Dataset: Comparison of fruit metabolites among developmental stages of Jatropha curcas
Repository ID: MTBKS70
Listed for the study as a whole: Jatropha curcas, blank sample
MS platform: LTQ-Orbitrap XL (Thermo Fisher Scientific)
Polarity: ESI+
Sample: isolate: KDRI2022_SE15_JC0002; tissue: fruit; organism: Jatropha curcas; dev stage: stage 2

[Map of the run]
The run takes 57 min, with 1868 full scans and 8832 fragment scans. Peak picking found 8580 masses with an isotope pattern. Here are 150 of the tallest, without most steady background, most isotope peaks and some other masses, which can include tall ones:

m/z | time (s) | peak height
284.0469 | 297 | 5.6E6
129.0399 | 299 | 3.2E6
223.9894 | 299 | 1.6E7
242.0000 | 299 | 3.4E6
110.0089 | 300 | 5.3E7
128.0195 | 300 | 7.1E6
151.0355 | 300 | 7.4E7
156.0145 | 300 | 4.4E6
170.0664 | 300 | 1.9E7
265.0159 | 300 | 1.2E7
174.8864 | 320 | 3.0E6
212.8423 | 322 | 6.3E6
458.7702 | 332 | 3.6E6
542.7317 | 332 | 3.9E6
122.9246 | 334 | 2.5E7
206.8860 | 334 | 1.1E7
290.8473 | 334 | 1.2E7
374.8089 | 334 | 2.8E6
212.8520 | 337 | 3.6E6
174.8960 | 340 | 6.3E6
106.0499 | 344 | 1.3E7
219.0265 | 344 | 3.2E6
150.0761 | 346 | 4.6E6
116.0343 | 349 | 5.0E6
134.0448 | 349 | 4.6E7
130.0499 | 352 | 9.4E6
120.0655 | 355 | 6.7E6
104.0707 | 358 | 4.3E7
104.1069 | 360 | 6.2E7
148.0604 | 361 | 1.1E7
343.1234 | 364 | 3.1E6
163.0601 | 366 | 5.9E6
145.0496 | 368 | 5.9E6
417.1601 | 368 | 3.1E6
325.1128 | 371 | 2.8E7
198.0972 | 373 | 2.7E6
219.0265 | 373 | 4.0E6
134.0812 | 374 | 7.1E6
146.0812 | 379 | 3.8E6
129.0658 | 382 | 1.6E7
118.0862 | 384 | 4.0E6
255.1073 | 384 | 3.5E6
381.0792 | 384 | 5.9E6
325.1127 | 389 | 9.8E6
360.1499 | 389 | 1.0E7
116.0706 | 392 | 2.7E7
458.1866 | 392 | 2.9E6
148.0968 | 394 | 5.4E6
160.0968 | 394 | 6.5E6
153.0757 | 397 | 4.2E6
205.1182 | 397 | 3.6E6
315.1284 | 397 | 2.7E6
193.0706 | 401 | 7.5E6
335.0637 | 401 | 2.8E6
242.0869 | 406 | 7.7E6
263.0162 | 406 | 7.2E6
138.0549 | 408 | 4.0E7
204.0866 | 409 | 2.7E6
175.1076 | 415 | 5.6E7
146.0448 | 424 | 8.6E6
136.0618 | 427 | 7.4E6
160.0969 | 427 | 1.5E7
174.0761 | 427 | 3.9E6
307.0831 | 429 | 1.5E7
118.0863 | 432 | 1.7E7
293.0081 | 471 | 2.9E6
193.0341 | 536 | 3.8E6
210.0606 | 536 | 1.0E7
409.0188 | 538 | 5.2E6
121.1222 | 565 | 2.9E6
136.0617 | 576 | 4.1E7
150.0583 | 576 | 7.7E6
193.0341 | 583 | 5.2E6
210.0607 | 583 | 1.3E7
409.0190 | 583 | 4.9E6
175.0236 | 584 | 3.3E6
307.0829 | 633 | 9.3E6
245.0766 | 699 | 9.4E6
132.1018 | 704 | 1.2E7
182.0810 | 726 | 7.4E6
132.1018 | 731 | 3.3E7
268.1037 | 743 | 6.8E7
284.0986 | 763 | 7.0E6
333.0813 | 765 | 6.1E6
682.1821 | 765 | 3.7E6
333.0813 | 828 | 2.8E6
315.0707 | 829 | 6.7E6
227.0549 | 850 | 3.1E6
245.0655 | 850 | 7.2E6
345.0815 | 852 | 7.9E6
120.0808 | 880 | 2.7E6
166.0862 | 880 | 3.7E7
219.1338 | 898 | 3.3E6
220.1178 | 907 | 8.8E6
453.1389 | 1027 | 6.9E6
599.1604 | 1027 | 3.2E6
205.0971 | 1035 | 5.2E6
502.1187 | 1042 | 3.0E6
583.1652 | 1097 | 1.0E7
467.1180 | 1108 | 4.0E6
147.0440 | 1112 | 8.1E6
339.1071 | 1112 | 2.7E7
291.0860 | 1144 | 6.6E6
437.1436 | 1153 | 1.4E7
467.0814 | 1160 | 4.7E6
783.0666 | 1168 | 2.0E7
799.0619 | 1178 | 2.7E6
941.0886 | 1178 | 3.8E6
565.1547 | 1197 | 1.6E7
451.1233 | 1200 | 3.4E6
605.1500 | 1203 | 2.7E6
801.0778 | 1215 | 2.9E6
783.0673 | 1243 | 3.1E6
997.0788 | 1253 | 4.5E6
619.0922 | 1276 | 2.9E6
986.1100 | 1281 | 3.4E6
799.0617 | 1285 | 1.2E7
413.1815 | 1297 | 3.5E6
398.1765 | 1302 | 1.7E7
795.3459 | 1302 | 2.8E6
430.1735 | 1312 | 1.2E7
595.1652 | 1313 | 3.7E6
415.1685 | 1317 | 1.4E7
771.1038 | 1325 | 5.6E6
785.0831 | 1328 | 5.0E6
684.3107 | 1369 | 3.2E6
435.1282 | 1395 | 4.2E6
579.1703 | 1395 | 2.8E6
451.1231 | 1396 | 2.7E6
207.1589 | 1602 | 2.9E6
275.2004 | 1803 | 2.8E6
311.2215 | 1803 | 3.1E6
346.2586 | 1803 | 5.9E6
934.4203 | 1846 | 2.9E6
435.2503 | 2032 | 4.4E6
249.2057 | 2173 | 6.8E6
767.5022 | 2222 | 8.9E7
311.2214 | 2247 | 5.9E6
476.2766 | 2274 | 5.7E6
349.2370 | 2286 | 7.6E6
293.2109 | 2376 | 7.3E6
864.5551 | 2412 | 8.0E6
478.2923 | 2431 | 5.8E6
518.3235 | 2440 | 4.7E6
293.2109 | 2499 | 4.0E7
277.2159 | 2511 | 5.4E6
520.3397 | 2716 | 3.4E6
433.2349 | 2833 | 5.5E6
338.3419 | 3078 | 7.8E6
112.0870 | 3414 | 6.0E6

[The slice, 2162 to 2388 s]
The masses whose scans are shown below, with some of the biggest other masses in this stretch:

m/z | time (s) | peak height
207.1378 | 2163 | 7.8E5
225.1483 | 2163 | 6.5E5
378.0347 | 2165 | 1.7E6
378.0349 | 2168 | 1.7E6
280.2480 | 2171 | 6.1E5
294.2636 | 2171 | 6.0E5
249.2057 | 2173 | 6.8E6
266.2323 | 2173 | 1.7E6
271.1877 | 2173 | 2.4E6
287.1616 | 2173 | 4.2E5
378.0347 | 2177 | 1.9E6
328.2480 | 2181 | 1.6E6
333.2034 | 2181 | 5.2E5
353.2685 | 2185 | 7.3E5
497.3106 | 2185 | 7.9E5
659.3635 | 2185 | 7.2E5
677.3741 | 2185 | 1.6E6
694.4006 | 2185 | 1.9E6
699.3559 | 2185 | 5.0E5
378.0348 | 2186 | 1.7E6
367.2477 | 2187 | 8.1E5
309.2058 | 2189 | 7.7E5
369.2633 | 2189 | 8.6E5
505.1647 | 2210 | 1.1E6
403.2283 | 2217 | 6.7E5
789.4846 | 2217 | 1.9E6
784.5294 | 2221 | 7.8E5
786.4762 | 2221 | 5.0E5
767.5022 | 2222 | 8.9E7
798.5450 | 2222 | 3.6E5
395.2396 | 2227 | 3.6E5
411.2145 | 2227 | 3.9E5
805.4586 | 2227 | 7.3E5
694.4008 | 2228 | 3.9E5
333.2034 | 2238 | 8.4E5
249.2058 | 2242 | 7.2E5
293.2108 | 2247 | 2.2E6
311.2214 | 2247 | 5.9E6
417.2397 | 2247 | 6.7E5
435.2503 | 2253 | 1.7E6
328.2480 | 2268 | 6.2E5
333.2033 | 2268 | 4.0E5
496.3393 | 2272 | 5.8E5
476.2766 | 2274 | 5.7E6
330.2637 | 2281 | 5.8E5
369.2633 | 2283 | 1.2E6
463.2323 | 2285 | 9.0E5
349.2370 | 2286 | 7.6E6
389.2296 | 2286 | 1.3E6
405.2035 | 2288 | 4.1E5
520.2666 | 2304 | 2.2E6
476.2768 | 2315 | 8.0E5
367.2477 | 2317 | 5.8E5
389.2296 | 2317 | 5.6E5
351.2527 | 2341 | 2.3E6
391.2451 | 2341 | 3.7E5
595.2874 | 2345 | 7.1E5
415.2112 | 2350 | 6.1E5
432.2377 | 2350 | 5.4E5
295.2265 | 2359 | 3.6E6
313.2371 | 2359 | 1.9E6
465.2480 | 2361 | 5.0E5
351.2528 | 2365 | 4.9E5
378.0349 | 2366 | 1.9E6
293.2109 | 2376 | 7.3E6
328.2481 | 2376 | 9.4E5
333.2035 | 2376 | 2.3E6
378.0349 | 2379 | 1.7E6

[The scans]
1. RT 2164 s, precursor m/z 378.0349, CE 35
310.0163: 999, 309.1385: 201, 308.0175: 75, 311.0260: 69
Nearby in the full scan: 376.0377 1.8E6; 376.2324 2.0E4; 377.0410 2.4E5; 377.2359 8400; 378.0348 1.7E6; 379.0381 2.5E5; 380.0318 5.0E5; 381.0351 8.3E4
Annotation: Reads as inorganic or metal-containing ion. A better scan would help confirm this.

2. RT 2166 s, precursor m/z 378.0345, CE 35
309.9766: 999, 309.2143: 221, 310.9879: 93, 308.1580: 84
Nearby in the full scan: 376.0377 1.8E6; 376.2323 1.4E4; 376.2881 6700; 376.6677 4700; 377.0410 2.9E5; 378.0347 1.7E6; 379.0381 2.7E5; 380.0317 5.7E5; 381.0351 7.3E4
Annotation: Reads as inorganic or metal-containing ion. A better scan would help confirm this.

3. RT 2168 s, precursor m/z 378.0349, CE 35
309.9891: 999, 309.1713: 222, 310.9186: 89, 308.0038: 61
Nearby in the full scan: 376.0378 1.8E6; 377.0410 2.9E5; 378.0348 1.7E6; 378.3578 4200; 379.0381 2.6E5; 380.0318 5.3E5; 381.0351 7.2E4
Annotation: Reads as inorganic or metal-containing ion. A better scan would help confirm this.

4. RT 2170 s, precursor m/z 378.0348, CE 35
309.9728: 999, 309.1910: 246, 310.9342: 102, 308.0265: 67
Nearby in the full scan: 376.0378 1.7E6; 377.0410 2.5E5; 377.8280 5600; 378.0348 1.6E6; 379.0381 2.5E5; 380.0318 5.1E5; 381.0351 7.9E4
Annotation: Reads as inorganic or metal-containing ion.

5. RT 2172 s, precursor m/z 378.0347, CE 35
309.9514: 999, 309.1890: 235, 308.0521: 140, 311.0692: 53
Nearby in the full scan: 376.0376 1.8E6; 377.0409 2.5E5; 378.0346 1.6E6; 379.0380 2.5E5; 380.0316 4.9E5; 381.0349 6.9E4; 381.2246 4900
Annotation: Reads as inorganic or metal-containing ion. A better scan would help confirm this.

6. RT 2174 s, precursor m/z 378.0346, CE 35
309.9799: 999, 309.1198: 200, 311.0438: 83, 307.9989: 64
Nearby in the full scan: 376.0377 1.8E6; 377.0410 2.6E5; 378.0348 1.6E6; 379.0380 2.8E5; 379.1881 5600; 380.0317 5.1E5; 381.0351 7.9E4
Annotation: Reads as inorganic or metal-containing ion. A better scan would help confirm this.

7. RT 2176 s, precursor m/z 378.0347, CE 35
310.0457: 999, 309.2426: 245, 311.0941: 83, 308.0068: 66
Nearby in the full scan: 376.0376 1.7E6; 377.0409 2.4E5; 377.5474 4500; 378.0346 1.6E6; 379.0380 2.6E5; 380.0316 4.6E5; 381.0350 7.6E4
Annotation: Reads as inorganic or metal-containing ion. A better scan would help confirm this.

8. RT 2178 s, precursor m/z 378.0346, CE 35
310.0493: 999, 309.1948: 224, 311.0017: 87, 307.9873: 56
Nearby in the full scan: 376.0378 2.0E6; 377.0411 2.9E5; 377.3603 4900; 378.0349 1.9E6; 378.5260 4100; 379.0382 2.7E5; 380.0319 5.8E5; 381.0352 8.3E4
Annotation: Reads as inorganic or metal-containing ion. A better scan would help confirm this.

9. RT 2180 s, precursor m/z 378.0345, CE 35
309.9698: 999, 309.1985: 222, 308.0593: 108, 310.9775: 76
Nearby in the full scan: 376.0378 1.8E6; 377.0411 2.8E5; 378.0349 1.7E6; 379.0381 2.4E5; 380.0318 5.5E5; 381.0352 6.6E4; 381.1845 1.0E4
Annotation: Reads as inorganic or metal-containing ion.

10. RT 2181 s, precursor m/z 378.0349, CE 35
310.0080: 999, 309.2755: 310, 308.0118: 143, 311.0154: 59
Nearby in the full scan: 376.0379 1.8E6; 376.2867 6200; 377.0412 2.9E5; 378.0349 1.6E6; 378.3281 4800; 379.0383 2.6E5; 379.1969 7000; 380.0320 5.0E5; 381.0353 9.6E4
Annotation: Reads as inorganic or metal-containing ion. A better scan would help confirm this.

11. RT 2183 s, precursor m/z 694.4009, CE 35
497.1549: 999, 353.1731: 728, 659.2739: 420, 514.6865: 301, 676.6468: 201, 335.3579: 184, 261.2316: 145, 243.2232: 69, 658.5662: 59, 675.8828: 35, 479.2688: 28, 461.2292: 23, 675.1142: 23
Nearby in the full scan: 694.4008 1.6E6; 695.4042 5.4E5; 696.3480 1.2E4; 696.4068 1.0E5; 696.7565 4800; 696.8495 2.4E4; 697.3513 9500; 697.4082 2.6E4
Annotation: Tentative composition C33H60NO14+. Another ion of the same compound would help confirm this. Some main peaks are unassigned, so the spectrum may be mixed.

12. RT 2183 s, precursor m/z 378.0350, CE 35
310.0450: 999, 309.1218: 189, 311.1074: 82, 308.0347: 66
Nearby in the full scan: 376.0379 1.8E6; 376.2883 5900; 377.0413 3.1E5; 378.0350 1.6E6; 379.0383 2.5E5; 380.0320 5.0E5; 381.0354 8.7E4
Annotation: Reads as inorganic or metal-containing ion. A better scan would help confirm this.

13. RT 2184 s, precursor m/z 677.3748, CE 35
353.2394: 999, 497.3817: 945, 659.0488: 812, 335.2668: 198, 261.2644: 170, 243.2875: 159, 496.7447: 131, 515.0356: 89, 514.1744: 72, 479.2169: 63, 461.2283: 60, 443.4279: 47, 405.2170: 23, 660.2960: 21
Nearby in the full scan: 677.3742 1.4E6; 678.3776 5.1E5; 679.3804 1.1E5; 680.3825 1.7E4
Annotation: Tentative composition C33H57O14+. A better scan would help confirm this. Some main peaks are unassigned, so the spectrum may be mixed.

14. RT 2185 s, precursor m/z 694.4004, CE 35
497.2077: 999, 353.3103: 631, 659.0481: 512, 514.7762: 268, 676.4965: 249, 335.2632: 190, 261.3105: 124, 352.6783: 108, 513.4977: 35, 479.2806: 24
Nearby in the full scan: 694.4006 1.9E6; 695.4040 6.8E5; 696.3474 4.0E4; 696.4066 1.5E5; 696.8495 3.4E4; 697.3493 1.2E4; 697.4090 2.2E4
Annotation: Tentative composition C33H60NO14+. Another ion of the same compound would help confirm this.

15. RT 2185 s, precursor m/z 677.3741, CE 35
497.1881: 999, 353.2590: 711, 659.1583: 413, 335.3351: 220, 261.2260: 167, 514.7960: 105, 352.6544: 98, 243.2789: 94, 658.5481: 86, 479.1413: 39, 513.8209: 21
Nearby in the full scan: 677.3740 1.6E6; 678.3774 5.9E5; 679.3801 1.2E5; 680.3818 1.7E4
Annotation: Tentative composition C33H57O14+. A better scan would help confirm this. Some main peaks are unassigned, so the spectrum may be mixed.

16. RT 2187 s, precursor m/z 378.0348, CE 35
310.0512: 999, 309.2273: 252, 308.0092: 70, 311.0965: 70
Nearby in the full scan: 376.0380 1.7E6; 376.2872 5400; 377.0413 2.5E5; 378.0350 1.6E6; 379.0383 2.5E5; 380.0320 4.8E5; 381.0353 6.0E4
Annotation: Reads as inorganic or metal-containing ion. A better scan would help confirm this.

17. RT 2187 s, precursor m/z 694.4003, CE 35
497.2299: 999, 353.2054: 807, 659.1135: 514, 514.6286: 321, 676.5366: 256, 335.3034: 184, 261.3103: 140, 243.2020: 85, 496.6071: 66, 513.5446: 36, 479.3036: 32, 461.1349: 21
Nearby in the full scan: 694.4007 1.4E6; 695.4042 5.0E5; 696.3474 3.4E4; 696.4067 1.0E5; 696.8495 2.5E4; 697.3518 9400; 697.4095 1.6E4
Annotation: Tentative composition C33H60NO14+. Another ion of the same compound would help confirm this. Some main peaks are unassigned, so the spectrum may be mixed.

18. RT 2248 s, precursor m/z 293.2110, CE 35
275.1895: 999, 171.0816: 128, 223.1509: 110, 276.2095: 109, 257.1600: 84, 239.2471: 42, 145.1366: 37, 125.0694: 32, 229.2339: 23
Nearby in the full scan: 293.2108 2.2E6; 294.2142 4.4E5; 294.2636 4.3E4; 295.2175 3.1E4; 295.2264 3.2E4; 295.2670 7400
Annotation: Ion formula C18H29O3+; adduct and structure open. Another ion of the same compound would help confirm this. Some main peaks are unassigned, so the spectrum may be mixed.

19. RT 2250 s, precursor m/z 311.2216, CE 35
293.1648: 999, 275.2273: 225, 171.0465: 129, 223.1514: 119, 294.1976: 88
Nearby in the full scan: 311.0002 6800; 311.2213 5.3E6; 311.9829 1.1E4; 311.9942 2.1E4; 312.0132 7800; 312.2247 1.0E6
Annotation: Ion formula C18H31O4+; adduct and structure open. A better scan would help confirm this. Some main peaks are unassigned, so the spectrum may be mixed.

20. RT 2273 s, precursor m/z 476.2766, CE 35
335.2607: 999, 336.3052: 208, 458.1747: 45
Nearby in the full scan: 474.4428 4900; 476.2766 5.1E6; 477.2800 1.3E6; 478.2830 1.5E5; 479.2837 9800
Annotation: Tentative composition C23H43NO7P+. A better scan would help confirm this.
Peak formulas, by exact mass: m/z 335.2607 C21H35O3+

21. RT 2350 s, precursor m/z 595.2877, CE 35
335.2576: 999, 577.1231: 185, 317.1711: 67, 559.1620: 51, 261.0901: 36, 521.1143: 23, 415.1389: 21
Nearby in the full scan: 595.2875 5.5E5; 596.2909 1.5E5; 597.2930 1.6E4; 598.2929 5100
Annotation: A weak lead: LPI 18:3, C27H47O12P, [M+H]+.
Peak formulas, by exact mass: m/z 335.2576 C21H35O3+; m/z 317.1711 C12H30O7P+

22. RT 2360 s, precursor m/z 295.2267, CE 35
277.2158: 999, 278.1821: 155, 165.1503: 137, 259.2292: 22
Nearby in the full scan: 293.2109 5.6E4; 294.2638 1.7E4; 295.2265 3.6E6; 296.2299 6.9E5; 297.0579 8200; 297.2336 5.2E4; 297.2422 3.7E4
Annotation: Tentative composition C18H31O3+.
Peak formulas, by exact mass: m/z 277.2158 C18H29O2+ (loss of H2O)

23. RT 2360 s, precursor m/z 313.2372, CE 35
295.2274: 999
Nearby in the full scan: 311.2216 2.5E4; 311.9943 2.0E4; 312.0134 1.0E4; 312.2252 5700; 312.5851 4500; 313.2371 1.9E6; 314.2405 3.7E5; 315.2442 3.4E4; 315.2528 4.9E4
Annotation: Tentative composition C18H33O4+.
Peak formulas, by exact mass: m/z 295.2274 C18H31O3+ (loss of H2O)

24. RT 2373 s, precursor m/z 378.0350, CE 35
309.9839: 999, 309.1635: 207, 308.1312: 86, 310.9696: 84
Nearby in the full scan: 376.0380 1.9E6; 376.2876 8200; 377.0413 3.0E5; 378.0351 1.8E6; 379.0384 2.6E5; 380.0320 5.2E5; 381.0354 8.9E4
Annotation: Reads as inorganic or metal-containing ion.

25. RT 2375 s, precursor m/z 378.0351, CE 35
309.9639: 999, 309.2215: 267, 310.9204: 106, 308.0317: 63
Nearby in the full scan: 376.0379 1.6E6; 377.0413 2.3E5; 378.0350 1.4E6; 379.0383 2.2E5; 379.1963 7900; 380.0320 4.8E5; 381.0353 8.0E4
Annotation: Reads as inorganic or metal-containing ion. A better scan would help confirm this.

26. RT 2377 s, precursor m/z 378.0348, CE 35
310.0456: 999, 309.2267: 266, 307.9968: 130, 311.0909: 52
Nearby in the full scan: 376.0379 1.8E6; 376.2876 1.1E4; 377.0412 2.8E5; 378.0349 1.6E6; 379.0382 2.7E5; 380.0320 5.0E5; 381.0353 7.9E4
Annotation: Reads as inorganic or metal-containing ion. A better scan would help confirm this.

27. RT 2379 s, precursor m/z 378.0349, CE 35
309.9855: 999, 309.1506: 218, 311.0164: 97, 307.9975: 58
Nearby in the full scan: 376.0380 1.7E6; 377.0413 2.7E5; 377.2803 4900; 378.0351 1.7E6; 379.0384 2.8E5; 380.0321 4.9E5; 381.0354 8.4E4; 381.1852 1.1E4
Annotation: Reads as inorganic or metal-containing ion. A better scan would help confirm this.

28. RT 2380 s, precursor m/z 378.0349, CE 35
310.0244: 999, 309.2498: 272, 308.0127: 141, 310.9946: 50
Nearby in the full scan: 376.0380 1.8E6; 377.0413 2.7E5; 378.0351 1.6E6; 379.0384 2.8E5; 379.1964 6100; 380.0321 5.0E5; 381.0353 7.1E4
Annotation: Reads as inorganic or metal-containing ion. A better scan would help confirm this.

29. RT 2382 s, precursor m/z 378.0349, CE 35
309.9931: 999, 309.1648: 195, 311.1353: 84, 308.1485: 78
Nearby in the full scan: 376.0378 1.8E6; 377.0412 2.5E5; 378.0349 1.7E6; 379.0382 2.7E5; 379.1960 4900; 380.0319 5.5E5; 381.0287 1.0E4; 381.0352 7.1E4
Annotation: Reads as inorganic or metal-containing ion. A better scan would help confirm this.

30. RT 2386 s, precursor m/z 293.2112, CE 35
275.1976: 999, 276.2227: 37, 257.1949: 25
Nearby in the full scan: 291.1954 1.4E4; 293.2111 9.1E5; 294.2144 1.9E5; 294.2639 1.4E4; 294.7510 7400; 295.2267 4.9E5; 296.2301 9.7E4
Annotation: Tentative composition C18H29O3+.

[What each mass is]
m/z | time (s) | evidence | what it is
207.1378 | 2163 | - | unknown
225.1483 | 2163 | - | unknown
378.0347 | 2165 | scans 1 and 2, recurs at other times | probably an inorganic or metal-containing ion (perhaps background, or a peak's tail)
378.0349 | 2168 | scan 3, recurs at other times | probably an inorganic or metal-containing ion (perhaps background, or a peak's tail)
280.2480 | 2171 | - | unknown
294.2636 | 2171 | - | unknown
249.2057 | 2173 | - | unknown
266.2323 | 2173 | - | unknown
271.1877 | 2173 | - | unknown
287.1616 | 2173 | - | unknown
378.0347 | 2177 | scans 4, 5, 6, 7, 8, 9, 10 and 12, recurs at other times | probably an inorganic or metal-containing ion (perhaps background, or a peak's tail)
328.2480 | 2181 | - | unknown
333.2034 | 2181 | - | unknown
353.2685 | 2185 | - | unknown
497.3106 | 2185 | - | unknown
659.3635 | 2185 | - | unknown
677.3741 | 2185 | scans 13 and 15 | tentatively C33H57O14+ (the spectrum may be mixed)
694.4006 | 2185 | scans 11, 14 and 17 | tentatively C33H60NO14+ (the spectrum may be mixed)
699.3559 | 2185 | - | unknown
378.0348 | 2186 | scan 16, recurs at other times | probably an inorganic or metal-containing ion (perhaps background, or a peak's tail)
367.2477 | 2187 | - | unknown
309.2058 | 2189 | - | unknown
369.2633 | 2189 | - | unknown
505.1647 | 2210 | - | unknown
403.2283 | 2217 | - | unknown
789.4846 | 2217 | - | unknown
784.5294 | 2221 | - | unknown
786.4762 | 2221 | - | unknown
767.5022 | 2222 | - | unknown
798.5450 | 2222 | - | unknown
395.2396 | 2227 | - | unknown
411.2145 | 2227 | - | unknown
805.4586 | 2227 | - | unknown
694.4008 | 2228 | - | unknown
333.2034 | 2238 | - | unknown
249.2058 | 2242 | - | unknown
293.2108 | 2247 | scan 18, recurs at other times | probably C18H29O3+ (the spectrum may be mixed) (perhaps background, or a peak's tail)
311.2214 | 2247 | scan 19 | probably C18H31O4+ (the spectrum may be mixed)
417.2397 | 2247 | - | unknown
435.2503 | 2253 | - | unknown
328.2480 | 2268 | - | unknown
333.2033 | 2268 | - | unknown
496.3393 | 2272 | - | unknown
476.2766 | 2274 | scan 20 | tentatively C23H43NO7P+
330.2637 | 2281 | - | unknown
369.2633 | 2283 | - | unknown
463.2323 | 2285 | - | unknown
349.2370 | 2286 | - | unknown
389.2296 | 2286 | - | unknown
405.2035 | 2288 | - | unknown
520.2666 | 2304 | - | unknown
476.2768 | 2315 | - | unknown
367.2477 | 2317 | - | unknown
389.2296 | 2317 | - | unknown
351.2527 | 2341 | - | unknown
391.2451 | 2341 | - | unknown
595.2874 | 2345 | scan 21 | tentatively LPI 18:3, C27H47O12P [M+H]+
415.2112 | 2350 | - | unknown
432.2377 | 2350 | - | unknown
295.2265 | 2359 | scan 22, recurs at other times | tentatively C18H31O3+ (perhaps background, or a peak's tail)
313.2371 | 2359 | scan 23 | tentatively C18H33O4+
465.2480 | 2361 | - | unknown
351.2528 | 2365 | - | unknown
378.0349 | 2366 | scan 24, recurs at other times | probably an inorganic or metal-containing ion (perhaps background, or a peak's tail)
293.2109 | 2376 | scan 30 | tentatively C18H29O3+
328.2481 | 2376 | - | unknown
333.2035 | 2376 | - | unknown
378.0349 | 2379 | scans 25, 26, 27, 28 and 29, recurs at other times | probably an inorganic or metal-containing ion (perhaps background, or a peak's tail)